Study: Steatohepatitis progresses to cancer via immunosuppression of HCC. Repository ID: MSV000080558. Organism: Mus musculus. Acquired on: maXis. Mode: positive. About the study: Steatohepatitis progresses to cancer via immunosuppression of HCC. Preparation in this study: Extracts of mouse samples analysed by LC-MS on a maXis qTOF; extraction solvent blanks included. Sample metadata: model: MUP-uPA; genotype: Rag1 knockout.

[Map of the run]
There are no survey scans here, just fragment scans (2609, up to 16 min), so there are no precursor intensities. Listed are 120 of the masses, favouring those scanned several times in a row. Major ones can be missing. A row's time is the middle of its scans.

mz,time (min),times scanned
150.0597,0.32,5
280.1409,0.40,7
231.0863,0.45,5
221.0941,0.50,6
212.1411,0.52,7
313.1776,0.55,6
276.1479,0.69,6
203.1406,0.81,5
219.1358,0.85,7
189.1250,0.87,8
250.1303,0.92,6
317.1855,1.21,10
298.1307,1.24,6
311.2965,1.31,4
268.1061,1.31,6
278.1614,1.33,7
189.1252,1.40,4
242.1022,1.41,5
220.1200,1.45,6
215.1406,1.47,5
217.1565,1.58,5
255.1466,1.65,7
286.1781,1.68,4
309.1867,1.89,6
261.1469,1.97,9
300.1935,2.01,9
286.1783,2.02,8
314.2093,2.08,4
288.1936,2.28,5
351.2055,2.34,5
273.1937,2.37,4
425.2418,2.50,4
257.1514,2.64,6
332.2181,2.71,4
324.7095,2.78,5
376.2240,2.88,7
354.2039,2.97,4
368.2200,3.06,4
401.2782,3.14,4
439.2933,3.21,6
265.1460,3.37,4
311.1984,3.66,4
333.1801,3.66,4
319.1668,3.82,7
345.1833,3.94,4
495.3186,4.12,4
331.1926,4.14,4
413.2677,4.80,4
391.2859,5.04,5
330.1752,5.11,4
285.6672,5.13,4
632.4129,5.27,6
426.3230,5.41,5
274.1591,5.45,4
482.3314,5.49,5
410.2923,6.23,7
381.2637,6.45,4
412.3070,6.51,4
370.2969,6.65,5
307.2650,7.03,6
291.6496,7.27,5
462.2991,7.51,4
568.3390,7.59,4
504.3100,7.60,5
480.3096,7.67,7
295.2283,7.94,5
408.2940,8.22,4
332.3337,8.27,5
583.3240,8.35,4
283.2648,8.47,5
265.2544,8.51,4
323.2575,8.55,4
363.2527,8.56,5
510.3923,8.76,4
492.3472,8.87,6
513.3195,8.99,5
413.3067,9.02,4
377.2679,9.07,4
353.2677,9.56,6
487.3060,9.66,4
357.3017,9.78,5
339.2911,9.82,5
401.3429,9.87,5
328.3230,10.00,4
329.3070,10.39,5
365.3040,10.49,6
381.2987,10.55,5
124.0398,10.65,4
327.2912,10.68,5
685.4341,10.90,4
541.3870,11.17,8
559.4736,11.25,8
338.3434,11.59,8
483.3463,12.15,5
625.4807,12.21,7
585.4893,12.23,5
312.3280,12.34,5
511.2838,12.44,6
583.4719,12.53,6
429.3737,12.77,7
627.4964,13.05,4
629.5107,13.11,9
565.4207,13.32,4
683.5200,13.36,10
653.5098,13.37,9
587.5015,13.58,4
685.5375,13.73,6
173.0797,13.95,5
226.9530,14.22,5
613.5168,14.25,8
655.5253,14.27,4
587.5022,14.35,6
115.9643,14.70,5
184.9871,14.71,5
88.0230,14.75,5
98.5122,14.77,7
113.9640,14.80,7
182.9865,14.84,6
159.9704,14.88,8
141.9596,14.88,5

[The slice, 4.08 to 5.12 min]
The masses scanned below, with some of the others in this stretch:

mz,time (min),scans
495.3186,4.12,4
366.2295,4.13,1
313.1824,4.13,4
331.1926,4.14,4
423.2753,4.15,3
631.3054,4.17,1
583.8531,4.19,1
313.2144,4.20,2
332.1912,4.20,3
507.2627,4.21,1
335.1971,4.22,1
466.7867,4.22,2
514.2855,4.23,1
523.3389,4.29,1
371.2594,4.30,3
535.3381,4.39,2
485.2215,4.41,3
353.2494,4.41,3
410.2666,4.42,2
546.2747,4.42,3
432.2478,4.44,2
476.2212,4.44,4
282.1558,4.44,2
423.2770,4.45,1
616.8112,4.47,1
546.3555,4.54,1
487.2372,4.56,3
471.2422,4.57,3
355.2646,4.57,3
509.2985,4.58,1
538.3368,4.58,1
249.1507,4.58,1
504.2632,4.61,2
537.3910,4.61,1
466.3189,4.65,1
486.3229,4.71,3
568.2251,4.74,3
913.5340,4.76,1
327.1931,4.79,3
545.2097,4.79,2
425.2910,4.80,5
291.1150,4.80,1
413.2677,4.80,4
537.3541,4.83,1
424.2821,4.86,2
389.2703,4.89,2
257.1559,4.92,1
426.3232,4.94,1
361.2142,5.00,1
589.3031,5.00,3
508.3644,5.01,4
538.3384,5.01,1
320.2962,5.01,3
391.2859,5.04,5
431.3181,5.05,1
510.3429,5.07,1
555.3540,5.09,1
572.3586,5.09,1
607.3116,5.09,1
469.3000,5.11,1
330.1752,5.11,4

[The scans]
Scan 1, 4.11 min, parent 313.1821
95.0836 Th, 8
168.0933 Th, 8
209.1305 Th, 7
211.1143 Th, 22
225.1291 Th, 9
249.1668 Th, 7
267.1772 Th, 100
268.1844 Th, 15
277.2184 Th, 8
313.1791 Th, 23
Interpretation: Composition C20H25O3+; not identified further. Confidence 1.00.
Annotated peaks: 211.1143 C15H15O+ | 225.1291 C16H17O+ | 249.1668 C19H21+ | 267.1772 C19H23O+

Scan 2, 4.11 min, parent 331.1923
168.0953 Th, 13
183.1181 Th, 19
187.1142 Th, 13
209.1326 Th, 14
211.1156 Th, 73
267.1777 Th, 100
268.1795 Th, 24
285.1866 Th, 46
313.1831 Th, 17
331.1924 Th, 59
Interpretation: Likely formula C20H26O4 ([M+H]+, ion C20H27O4+). Confidence 0.80.
Annotated peaks: 183.1181 C14H15+ | 187.1142 C13H15O+ | 209.1326 C16H17+ | 267.1777 C19H23O+ | 285.1866 C19H25O2+ | 313.1831 C20H25O3+ | 331.1924 C20H27O4+ (precursor)

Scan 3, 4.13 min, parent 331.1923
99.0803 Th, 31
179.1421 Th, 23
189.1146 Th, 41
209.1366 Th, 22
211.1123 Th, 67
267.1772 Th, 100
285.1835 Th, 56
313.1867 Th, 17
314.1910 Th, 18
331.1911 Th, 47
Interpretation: Composition C20H27O4+; not identified further. Confidence 1.00.
Annotated peaks: 99.0803 C6H11O+ | 179.1421 C12H19O+ | 189.1146 C9H17O4+ | 211.1123 C15H15O+ | 267.1772 C19H23O+ | 285.1835 C19H25O2+ | 331.1911 C20H27O4+ (precursor)

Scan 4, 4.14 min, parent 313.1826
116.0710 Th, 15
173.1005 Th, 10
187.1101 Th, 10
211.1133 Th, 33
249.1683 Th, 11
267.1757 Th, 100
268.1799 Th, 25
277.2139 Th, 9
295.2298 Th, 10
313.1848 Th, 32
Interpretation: Elutes with scan 2, and the two masses fit one molecule, C20H26O4, as [M+H]+ there and [M+H-H2O]+ here. That would make the ion C20H25O3+.
Annotated peaks: 211.1133 C15H15O+ | 267.1757 C19H23O+ | 313.1848 C20H25O3+ (precursor)

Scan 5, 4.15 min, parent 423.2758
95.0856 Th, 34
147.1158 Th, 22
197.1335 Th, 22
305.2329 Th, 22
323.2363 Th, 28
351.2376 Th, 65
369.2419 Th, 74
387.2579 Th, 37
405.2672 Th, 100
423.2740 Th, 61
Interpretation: Mass differences fit H2O to 405.2672, 2 H2O to 387.2579, 3 H2O to 369.2419. Candidate ion formulas, none certain: C25H35N4O2+, score 0.29. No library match.

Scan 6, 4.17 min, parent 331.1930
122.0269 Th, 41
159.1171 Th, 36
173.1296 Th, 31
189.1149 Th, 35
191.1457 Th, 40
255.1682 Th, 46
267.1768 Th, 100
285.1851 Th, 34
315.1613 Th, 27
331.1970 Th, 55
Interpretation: Mass differences fit CH2O2 + H2O to 267.1768. No confident formula. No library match.

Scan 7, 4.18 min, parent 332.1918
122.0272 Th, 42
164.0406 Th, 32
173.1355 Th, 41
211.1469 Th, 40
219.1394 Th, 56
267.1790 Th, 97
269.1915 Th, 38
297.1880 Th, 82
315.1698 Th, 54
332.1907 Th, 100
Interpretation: Best ion formula, uncertain: C20H27O4+. The selected precursor is its M+1 isotope peak. Confidence 0.68.

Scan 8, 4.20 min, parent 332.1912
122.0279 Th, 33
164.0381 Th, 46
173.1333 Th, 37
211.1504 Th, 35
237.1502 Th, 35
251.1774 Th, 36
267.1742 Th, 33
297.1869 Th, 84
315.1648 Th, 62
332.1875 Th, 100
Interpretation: Best ion formula, uncertain: C16H30NO4S+. This scan alone may not settle the call. Confidence 0.87.
Annotated peaks: 164.0381 C5H10NO3S+ | 173.1333 C13H17+ | 211.1504 C13H23S+ | 237.1502 C14H21O3+ | 315.1648 C16H27O4S+ | 332.1875 C16H30NO4S+ (precursor)

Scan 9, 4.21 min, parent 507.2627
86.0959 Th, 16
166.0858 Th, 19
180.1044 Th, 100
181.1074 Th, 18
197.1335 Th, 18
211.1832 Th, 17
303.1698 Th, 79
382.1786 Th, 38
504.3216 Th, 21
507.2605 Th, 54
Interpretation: Low-mass fragments fit 86.0959 C5H12N+. Candidate ion formulas, none certain: C28H35N4O5+, score 0.11. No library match.

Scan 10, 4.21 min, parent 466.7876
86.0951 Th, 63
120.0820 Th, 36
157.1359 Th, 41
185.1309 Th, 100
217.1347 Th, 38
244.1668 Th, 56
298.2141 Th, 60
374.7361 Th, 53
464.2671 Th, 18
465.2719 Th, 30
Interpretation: Low-mass fragments fit 86.0951 C5H12N+. No confident formula. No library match.

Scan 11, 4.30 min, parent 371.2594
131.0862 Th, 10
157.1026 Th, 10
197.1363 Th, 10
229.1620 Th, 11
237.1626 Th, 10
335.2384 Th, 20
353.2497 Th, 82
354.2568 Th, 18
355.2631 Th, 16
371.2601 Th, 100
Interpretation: Likely formula C24H38O5 ([M+H-2H2O]+, ion C24H35O3+). Confidence 0.84. Likely class: Steroids and steroid derivatives.
Annotated peaks: 131.0862 C10H11+ | 157.1026 C12H13+ | 229.1620 C16H21O+ | 237.1626 C18H21+ | 335.2384 C24H31O+ | 353.2497 C24H33O2+ | 371.2601 C24H35O3+ (precursor)

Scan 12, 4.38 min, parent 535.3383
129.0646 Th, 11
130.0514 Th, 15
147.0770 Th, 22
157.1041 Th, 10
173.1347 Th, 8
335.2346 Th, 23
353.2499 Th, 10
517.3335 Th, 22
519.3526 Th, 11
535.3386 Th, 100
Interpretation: Best ion formula, uncertain: C29H47N2O7+. Confidence 0.57.
Annotated peaks: 130.0514 C5H8NO3+ | 147.0770 C5H11N2O3+ | 173.1347 C13H17+ | 335.2346 C19H31N2O3+ | 353.2499 C24H33O2+ | 517.3335 C29H45N2O6+

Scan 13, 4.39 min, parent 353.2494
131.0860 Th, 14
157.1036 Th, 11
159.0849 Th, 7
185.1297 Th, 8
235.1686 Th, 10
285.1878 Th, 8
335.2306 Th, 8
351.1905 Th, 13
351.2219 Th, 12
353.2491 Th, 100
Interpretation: Best ion formula, uncertain: C24H33O2+.

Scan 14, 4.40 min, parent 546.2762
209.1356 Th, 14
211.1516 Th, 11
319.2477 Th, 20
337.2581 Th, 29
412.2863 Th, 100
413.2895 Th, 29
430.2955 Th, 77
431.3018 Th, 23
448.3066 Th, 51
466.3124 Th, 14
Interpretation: Tentatively CC(CCC(=O)NCC(=O)O)C1CCC2C3C(O)CC4CC(OS(=O)(=O)O)CCC4(C)C3CC(O)C12C or a related isomer (C26H43NO9S, [M+H]+). Confidence 0.52. Likely class: Steroids and steroid derivatives.
Annotated peaks: 412.2863 C23H42NO3S+ | 448.3066 C26H42NO5+
Ranked candidates for C26H43NO9S [M+H]+: 0.17 CC(CCC(=O)NCC(=O)O)C1CCC2C3C(O)CC4CC(OS(=O)(=O)O)CCC4(C)C3CC(O)C12C | 0.09 CC(CCC(=O)NCC(=O)O)C1CCC2C3C(OS(=O)(=O)O)CC4CC(O)CCC4(C)C3CC(O)C12C | 0.74 not listed

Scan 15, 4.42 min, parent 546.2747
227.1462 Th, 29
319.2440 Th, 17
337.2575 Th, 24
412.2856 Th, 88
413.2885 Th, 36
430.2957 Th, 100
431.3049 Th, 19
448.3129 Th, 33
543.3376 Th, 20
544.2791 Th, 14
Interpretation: Best ion formula, uncertain: C26H44NO9S+. Confidence 0.59. Likely class: Steroids and steroid derivatives.
Annotated peaks: 431.3049 C23H43O7+ | 448.3129 C26H42NO5+
Ranked candidates for C26H43NO9S [M+H]+: 0.10 CC(CCC(=O)NCC(=O)O)C1CCC2C3C(OS(=O)(=O)O)CC4CC(O)CCC4(C)C3CC(O)C12C | 0.09 CC(CCC(=O)NCC(=O)O)C1CCC2C3C(O)CC4CC(OS(=O)(=O)O)CCC4(C)C3CC(O)C12C | 0.81 not listed

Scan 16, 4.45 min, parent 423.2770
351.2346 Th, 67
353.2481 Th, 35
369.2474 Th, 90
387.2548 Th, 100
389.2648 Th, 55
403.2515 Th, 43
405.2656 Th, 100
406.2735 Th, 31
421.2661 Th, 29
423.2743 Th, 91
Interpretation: Mass differences fit H2O to 405.2656, 2 H2O to 387.2548. Candidate ion formulas, none certain: C25H35N4O2+, score 0.59. If right, neutral C25H34N4O2, [M+H]+. If C25H35N4O2+: fragments: 405.2656 C25H33N4O+, 387.2548 C25H31N4+. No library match.

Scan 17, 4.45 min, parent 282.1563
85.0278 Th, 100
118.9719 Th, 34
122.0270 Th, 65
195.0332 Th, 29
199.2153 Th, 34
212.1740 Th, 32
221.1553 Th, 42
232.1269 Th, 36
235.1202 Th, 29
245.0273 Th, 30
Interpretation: Candidate ion formulas, none certain: C15H24NO2S+, score 0.09. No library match.

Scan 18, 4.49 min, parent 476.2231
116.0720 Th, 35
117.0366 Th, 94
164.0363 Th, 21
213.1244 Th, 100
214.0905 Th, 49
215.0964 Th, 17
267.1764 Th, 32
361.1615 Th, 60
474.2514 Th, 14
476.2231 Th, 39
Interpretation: Low-mass fragments fit 116.0720 C5H10NO2+. No confident formula. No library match.

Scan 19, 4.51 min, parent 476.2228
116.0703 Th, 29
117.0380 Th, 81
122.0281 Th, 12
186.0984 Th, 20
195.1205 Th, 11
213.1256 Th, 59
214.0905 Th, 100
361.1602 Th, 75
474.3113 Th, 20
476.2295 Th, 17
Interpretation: Low-mass fragments fit 116.0703 C5H10NO2+. No confident formula. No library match.

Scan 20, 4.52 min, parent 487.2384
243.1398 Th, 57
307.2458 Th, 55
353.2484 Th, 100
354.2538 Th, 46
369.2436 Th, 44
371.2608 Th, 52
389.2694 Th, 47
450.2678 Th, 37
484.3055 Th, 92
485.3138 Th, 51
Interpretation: Best ion formula, uncertain: C24H39O8S+. Confidence 0.51.
Annotated peaks: 369.2436 C21H37O3S+ | 371.2608 C21H39O3S+ | 389.2694 C24H37O4+

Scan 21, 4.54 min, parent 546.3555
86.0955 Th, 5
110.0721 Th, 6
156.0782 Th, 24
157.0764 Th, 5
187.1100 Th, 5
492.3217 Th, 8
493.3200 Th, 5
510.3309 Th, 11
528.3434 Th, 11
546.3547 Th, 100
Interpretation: Tentative: His-CA (C30H47N3O6, [M+H]+), CC(CCC(=O)NC(Cc1c[nH]cn1)C(=O)O)C1CCC2C3C(O)CC4CC(O)CCC4(C)C3CC(O)C12C, or a close isomer.
Annotated peaks: 110.0721 C5H8N3+ | 156.0782 C6H10N3O2+ | 157.0764 C10H9N2+ | 492.3217 C30H42N3O3+ | 510.3309 C30H44N3O4+ | 528.3434 C30H46N3O5+ | 546.3547 C30H48N3O6+ (precursor)

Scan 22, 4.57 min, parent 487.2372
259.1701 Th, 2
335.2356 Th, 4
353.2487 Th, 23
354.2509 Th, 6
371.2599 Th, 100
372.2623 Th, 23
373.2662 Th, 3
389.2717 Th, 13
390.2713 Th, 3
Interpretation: Likely formula C24H38O8S ([M+H]+, ion C24H39O8S+). Confidence 0.79. Likely class: Steroids and steroid derivatives.
Annotated peaks: 353.2487 C21H37O2S+ | 371.2599 C21H39O3S+ | 389.2717 C24H37O4+
Ranked candidates for C24H38O8S [M+H]+: 0.32 CC(CCC(=O)O)C1CCC2C3C(OS(=O)(=O)O)CC4CC(=O)CCC4(C)C3CC(O)C12C | 0.04 CC(CCC(=O)O)C1CCC2C3C(O)CC4CC(=O)CCC4(C)C3CC(OS(=O)(=O)O)C12C (in silico) | 0.03 CC(CCC(=O)O)C1CCC2C3C(O)C=C4CC(OS(=O)(=O)O)CCC4(C)C3CC(O)C12C (in silico) | 0.61 not listed

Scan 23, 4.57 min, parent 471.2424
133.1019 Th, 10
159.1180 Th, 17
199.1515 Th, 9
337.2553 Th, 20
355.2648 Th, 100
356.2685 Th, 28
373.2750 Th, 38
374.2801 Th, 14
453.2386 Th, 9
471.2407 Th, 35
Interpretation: Best ion formula, uncertain: C24H39O7S+. Confidence 0.78. Likely class: Steroids and steroid derivatives.
Annotated peaks: 133.1019 C10H13+ | 159.1180 C12H15+ | 337.2553 C21H37OS+ | 355.2648 C21H39O2S+ | 373.2750 C24H37O3+ | 471.2407 C24H39O7S+ (precursor)

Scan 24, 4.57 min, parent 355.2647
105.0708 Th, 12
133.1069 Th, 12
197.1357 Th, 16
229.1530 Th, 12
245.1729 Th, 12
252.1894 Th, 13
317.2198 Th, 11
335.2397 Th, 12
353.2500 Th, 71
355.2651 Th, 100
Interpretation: Best ion formula, uncertain: C24H35O2+.

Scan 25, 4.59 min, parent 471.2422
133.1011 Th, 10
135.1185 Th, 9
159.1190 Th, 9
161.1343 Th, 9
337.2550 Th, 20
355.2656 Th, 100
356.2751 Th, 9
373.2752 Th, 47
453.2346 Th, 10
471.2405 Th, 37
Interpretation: Best ion formula, uncertain: C24H39O7S+. Confidence 0.78. Likely class: Steroids and steroid derivatives.
Annotated peaks: 133.1011 C10H13+ | 135.1185 C10H15+ | 159.1190 C12H15+ | 161.1343 C12H17+ | 337.2550 C21H37OS+ | 355.2656 C21H39O2S+ | 373.2752 C24H37O3+ | 453.2346 C24H37O6S+ | 471.2405 C24H39O7S+ (precursor)

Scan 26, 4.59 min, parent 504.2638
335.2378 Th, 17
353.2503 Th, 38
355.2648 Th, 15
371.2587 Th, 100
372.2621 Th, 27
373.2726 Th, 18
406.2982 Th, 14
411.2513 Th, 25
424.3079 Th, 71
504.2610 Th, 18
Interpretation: Appears at about the same time as scan 22, and together they fit one molecule, C24H38O8S, as [M+H]+ there and [M+NH4]+ here. So this ion is probably C24H42NO8S+.

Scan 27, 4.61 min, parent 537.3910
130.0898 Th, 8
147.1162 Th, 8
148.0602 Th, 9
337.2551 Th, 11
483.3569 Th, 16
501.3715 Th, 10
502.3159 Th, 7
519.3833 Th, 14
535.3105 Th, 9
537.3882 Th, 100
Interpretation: Composition C30H53N2O6+; not identified further. Confidence 0.97. Likely class: Steroids and steroid derivatives.
Annotated peaks: 147.1162 C11H15+ | 148.0602 C5H10NO4+ | 483.3569 C30H47N2O3+ | 501.3715 C30H49N2O4+ | 519.3833 C30H51N2O5+ | 537.3882 C30H53N2O6+ (precursor)
Ranked candidates for C30H52N2O6 [M+H]+: 0.21 Lys-CA, CC(CCC(=O)NC(CCCCN)C(=O)O)C1CCC2C3C(O)CC4CC(O)CCC4(C)C3CC(O)C12C | 0.06 CC(CCC(=O)C(N)(CCCCN)C(=O)O)C1CCC2C3C(O)CC4CC(O)CCC4(C)C3CC(O)C12C | 0.73 not listed

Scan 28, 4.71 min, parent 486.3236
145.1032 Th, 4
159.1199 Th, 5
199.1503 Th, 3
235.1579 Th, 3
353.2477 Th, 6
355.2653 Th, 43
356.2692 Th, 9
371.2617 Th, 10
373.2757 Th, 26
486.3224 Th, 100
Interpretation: Best ion formula, uncertain: C29H44NO5+. Confidence 0.51.
Annotated peaks: 145.1032 C11H13+ | 199.1503 C15H19+ | 353.2477 C24H33O2+ | 355.2653 C24H35O2+ | 371.2617 C24H35O3+ | 373.2757 C24H37O3+ | 486.3224 C29H44NO5+ (precursor)

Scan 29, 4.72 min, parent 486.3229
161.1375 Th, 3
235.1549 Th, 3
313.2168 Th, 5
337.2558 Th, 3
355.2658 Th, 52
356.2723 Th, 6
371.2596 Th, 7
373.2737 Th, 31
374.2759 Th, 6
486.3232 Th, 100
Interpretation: Best ion formula, uncertain: C29H44NO5+. Confidence 0.51.
Annotated peaks: 235.1549 C11H23O5+ | 313.2168 C21H29O2+ | 337.2558 C24H33O+ | 355.2658 C24H35O2+ | 371.2596 C24H35O3+ | 373.2737 C24H37O3+ | 486.3232 C29H44NO5+ (precursor)

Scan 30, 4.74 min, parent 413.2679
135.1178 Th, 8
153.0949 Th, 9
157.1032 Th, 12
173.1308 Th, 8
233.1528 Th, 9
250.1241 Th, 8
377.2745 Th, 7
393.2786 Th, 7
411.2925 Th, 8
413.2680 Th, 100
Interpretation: Best ion formula, uncertain: C24H38NaO4+. This scan alone may not settle the call. Confidence 0.80.
Annotated peaks: 135.1178 C10H15+ | 157.1032 C12H13+ | 377.2745 C23H37O4+ | 413.2680 C24H38NaO4+ (precursor)
Ranked candidates for C24H38O4 [M+Na]+: 0.08 3a,7k-chenodeoxy-cholic-acid, CC(CCC(=O)O)C1CCC2C3C(=O)CC4CC(O)CCC4(C)C3CCC12C | 0.04 Apocholic acid, CC(CCC(=O)O)C1CCC2=C3CCC4CC(O)CCC4(C)C3CC(O)C21C | 0.88 not listed

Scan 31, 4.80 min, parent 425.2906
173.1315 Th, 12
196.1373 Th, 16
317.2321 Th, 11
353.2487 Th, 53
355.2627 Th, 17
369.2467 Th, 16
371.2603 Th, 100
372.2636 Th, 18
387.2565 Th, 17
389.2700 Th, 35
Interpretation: Likely formula C24H40O6 ([M+H]+, ion C24H41O6+). Confidence 0.93. Likely class: Steroids and steroid derivatives.
Annotated peaks: 173.1315 C13H17+ | 317.2321 C17H33O5+ | 353.2487 C24H33O2+ | 371.2603 C24H35O3+ | 389.2700 C24H37O4+

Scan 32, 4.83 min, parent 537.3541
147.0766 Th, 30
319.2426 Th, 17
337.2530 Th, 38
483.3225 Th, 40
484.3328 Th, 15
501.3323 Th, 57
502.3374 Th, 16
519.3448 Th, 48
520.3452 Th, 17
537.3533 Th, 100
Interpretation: Formula C29H48N2O7, ion [M+H]+. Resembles Gln-CA (CC(CCC(=O)NC(CCC(N)=O)C(=O)O)C1CCC2C3C(O)CC4CC(O)CCC4(C)C3CC(O)C12C) but not peak for peak; possibly an isomer.
Annotated peaks: 147.0766 C5H11N2O3+ | 319.2426 C19H31N2O2+ | 337.2530 C19H33N2O3+ | 483.3225 C29H43N2O4+ | 501.3323 C29H45N2O5+ | 519.3448 C29H47N2O6+ | 537.3533 C29H49N2O7+ (precursor)

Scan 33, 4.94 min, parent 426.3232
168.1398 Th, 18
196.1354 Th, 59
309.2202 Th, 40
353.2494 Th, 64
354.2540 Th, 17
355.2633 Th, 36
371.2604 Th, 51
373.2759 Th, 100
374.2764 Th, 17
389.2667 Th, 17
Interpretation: Composition C24H44NO5+; not identified further. Confidence 0.96. Likely class: Steroids and steroid derivatives.
Annotated peaks: 168.1398 C10H18NO+ | 196.1354 C11H18NO2+ | 309.2202 C22H29O+ | 355.2633 C24H35O2+ | 373.2759 C24H37O3+

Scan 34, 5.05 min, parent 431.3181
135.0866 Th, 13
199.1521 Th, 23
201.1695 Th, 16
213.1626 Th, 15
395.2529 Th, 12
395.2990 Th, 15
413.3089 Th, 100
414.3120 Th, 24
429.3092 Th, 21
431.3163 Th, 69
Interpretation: Composition C27H43O4+; not identified further. Confidence 0.96.
Annotated peaks: 213.1626 C16H21+ | 395.2990 C27H39O2+ | 413.3089 C27H41O3+ | 431.3163 C27H43O4+ (precursor)

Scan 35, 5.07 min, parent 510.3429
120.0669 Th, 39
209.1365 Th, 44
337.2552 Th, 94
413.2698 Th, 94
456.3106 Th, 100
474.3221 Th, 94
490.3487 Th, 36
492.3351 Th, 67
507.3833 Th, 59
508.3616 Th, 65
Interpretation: Composition C28H48NO7+; not identified further. Confidence 0.91. Likely class: Steroids and steroid derivatives.
Annotated peaks: 120.0669 C4H10NO3+ | 413.2698 C26H37O4+ | 456.3106 C28H42NO4+ | 474.3221 C28H44NO5+ | 492.3351 C28H46NO6+

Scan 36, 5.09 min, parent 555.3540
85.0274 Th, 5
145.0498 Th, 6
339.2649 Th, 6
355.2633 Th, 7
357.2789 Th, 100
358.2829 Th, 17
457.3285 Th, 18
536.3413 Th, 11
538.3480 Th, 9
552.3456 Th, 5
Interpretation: Likely formula C30H50O9 ([M+H]+, ion C30H51O9+). Confidence 0.73. Likely class: Steroids and steroid derivatives.
Annotated peaks: 85.0274 C4H5O2+ | 145.0498 C6H9O4+ | 357.2789 C24H37O2+ | 457.3285 C29H45O4+

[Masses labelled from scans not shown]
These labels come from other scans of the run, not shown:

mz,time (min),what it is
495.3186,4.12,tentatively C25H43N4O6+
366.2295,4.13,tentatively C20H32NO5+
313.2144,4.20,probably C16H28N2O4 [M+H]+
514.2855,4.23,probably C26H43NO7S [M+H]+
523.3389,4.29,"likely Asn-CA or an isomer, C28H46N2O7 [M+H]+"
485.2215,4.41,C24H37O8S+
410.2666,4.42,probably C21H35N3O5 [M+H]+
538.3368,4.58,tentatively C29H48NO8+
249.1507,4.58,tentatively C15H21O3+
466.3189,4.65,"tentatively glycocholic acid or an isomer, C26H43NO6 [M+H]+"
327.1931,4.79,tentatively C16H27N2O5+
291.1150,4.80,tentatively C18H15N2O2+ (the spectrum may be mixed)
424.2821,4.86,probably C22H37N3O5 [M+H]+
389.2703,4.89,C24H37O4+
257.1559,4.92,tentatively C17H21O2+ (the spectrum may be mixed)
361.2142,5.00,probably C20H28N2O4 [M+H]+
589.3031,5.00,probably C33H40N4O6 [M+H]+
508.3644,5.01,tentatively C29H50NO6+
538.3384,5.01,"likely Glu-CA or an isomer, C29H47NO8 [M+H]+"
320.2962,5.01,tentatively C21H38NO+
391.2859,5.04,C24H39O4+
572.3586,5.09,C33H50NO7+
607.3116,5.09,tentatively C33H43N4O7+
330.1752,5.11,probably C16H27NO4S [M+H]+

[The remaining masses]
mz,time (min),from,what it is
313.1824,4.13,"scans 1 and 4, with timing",probably [M+H-H2O]+ of the molecule that gives 331.1926 (C20H26O4)
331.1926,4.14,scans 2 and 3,probably C20H26O4 [M+H]+
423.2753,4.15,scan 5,not assigned
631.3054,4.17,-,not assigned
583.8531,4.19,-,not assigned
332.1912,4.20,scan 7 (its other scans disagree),perhaps an isotope peak of C20H27O4+
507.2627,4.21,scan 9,not assigned
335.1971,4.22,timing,probably [M+Na]+ of the molecule that gives 313.2144 (C16H28N2O4)
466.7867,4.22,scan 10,not assigned
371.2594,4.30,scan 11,probably C24H38O5 [M+H-2H2O]+
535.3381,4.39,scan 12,tentatively C29H47N2O7+
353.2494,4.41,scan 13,tentatively C24H33O2+
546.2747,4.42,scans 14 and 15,"tentatively CC(CCC(=O)NCC(=O)O)C1CCC2C3C(O)CC4CC(OS(=O)(=O)O)CCC4(C)C3CC(O)C12C or an isomer, C26H43NO9S [M+H]+"
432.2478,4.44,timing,probably [M+Na]+ of the molecule that gives 410.2666 (C21H35N3O5)
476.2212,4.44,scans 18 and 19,not assigned
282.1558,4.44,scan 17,not assigned
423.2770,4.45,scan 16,not assigned
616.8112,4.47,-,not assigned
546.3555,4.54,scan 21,"tentatively His-CA or an isomer, C30H47N3O6 [M+H]+"
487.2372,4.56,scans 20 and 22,probably C24H38O8S [M+H]+
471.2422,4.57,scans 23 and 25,tentatively C24H39O7S+
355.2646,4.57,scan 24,tentatively C24H35O2+
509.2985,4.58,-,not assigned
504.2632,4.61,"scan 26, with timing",probably [M+NH4]+ of the molecule that gives 487.2372 (C24H38O8S)
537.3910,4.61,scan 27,C30H53N2O6+
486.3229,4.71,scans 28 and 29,tentatively C29H44NO5+
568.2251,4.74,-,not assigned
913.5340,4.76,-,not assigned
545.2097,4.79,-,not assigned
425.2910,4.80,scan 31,probably C24H40O6 [M+H]+
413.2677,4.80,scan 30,tentatively C24H38NaO4+
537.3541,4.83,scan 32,"tentatively Gln-CA or an isomer, C29H48N2O7 [M+H]+"
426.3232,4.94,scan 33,C24H44NO5+
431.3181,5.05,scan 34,C27H43O4+
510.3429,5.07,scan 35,C28H48NO7+
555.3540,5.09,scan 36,probably C30H50O9 [M+H]+
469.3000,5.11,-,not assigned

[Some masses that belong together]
- At 4.14 min, 2 masses probably come from one molecule, C20H26O4: 331.1926 [M+H]+ and 313.1824 [M+H-H2O]+.
- At 4.20 min, 2 masses probably come from one molecule, C16H28N2O4: 313.2144 [M+H]+ and 335.1971 [M+Na]+.
- At 4.42 min, 2 masses probably come from one molecule, C21H35N3O5: 410.2666 [M+H]+ and 432.2478 [M+Na]+.
- At 4.56 min, 2 masses probably come from one molecule, C24H38O8S: 487.2372 [M+H]+ and 504.2632 [M+NH4]+.